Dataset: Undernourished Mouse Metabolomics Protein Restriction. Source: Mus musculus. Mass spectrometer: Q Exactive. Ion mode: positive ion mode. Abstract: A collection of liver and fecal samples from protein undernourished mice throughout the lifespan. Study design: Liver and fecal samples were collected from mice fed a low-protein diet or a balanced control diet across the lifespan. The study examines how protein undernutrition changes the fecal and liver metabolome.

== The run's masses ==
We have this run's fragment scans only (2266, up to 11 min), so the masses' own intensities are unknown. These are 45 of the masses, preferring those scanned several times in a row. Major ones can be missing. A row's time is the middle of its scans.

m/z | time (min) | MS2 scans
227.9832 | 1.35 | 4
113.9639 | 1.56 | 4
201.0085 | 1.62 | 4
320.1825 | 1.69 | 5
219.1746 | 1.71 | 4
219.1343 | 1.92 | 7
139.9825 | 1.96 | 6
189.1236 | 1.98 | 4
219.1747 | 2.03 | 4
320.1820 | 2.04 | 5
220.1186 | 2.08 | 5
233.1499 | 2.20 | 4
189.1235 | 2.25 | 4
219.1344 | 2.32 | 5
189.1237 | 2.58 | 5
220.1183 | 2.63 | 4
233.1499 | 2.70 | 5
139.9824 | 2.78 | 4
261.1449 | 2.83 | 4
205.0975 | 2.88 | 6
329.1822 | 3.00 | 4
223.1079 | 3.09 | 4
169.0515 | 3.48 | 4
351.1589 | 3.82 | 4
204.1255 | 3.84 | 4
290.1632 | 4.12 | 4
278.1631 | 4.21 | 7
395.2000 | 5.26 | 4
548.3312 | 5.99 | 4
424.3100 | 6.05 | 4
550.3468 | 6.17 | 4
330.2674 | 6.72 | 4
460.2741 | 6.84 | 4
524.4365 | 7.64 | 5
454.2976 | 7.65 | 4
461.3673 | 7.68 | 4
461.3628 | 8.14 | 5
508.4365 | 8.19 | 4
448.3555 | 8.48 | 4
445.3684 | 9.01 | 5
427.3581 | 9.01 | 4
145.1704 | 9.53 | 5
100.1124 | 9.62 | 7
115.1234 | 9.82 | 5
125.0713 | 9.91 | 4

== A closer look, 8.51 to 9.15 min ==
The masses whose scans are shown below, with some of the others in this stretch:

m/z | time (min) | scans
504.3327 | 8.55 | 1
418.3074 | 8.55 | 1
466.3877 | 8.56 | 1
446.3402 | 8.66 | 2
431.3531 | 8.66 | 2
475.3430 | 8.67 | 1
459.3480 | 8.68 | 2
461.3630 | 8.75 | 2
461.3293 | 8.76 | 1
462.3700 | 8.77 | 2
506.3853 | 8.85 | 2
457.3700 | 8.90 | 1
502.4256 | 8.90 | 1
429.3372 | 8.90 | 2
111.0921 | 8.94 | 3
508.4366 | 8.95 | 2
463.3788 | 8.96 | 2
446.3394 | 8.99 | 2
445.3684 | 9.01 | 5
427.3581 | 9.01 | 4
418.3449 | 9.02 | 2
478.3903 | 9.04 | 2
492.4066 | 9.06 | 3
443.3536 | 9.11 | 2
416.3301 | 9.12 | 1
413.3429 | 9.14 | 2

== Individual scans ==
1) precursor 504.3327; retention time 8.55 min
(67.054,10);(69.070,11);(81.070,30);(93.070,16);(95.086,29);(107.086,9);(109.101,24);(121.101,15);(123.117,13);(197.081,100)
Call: C29H46NO6+; most likely C29H42O6 as [M+NH4]+. No structure assigned. Confidence 0.92.
Annotated peaks:
m/z 197.081 C10H13O4+
m/z 123.117 C9H15+
m/z 121.101 C9H13+
m/z 109.101 C8H13+
m/z 107.086 C8H11+
m/z 95.086 C7H11+
m/z 93.070 C7H9+
m/z 81.070 C6H9+
m/z 69.070 C5H9+
m/z 67.054 C5H7+

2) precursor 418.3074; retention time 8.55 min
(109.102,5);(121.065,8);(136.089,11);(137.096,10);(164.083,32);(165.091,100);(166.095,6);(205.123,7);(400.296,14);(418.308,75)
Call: Ion formula probably C26H41O4+. The selected precursor is its M+1 isotope peak. Confidence 0.71.

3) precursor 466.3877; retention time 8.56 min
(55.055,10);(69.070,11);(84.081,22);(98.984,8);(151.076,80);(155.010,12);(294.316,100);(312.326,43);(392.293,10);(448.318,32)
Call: Low-mass fragments fit 84.081 C5H10N+, 69.070 C5H9+, 55.055 C4H7+. Tentative formulas, best first: C28H52NO4+, score 0.17. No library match.

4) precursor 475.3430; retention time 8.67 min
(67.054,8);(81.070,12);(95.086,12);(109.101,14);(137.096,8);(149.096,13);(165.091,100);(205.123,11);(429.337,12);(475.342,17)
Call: Composition C29H47O5+; not identified further. Confidence 0.99. Likely class: Prenol lipids.
Annotated peaks:
m/z 475.342 C29H47O5+ precursor
m/z 429.337 C28H45O3+
m/z 205.123 C13H17O2+
m/z 165.091 C10H13O2+
m/z 149.096 C10H13O+
m/z 137.096 C9H13O+
m/z 109.101 C8H13+
m/z 95.086 C7H11+
m/z 81.070 C6H9+
m/z 67.054 C5H7+

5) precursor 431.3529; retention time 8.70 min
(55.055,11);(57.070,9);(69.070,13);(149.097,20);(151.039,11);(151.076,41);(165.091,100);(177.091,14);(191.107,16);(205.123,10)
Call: Composition C28H47O3+; not identified further. Confidence 0.99. Likely class: Prenol lipids.
Annotated peaks:
m/z 205.123 C13H17O2+
m/z 191.107 C12H15O2+
m/z 177.091 C11H13O2+
m/z 165.091 C10H13O2+
m/z 151.076 C9H11O2+
m/z 151.039 C8H7O3+
m/z 149.097 C10H13O+
m/z 69.070 C5H9+
m/z 57.070 C4H9+
m/z 55.055 C4H7+

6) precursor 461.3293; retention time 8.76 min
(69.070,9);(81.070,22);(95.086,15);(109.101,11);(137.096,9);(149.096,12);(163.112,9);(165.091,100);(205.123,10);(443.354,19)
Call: Composition C28H45O5+; not identified further. Confidence 0.99.
Candidates for C28H44O5 [M+H]+, with the chance of each:
Cc1c(C)c2c(c(C)c1OC(=O)CCC(=O)O)CCC(C)(CCCC(C)CCCC(C)C)O2, p=10%
Cc1c(C)c2c(c(C)c1O)CCC(C)(CCCC(C)CCCC(C)CCCC(=O)C(=O)O)O2 (in silico), p=4%
Cc1c(C)c(C(CC(=O)O)C(=O)O)c(C)c2c1OC(C)(CCCC(C)CCCC(C)C)CC2, p=4%
not listed, p=82%
Annotated peaks:
m/z 205.123 C13H17O2+
m/z 165.091 C10H13O2+
m/z 163.112 C11H15O+
m/z 149.096 C10H13O+
m/z 137.096 C9H13O+
m/z 109.101 C8H13+
m/z 95.086 C7H11+
m/z 81.070 C6H9+
m/z 69.070 C5H9+

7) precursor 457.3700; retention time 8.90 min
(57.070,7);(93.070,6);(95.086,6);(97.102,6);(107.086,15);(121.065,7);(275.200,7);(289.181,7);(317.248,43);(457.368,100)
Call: Composition C30H49O3+; not identified further. Confidence 1.00.
Annotated peaks:
m/z 457.368 C30H49O3+ precursor
m/z 317.248 C21H33O2+
m/z 289.181 C18H25O3+
m/z 275.200 C18H27O2+
m/z 121.065 C8H9O+
m/z 107.086 C8H11+
m/z 97.102 C7H13+
m/z 95.086 C7H11+
m/z 93.070 C7H9+
m/z 57.070 C4H9+

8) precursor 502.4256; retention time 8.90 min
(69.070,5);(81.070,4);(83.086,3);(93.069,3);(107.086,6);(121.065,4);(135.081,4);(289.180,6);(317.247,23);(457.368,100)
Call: Composition C32H56NO3+; not identified further. Confidence 0.92.
Annotated peaks:
m/z 457.368 C30H49O3+
m/z 317.247 C21H33O2+
m/z 289.180 C18H25O3+
m/z 107.086 C8H11+
m/z 69.070 C5H9+

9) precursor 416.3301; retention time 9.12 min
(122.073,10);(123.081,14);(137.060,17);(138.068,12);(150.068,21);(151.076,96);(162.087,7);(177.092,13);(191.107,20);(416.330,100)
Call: Tentative formulas, best first: C23H47NO3P+, score 0.12. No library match.

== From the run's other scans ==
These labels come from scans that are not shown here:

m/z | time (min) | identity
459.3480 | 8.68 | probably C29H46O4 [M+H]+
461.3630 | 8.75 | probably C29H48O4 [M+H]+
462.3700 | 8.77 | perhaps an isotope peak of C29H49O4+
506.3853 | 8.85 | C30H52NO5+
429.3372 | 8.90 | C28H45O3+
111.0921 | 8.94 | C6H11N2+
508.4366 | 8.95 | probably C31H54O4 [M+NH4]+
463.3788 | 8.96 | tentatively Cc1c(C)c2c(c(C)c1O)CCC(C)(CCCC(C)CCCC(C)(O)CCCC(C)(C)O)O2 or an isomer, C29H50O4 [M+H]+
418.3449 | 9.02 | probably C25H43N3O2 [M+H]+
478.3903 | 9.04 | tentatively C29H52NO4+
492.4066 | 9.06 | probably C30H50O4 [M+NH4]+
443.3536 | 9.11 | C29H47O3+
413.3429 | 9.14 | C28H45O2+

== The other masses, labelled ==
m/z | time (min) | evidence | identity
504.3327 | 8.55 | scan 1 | probably C29H42O6 [M+NH4]+
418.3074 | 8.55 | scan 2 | perhaps an isotope peak of C26H41O4+
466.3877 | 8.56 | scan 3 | unlabelled
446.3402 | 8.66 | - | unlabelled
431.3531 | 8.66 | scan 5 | C28H47O3+
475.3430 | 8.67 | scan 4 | C29H47O5+
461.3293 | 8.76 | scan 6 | C28H45O5+
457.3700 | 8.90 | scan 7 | C30H49O3+
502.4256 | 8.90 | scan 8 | C32H56NO3+
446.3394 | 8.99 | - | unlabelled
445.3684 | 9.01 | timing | probably [M+H-H2O]+ of the molecule that gives 463.3788 (C29H50O4)
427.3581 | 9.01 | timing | probably [M+H-2H2O]+ of the molecule that gives 463.3788 (C29H50O4)
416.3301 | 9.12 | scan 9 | unlabelled

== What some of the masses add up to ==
- At 8.96 min, 3 masses probably come from one molecule, tentatively Cc1c(C)c2c(c(C)c1O)CCC(C)(CCCC(C)CCCC(C)(O)CCCC(C)(C)O)O2 or an isomer (C29H50O4): 463.3788 [M+H]+, 445.3684 [M+H-H2O]+ and 427.3581 [M+H-2H2O]+.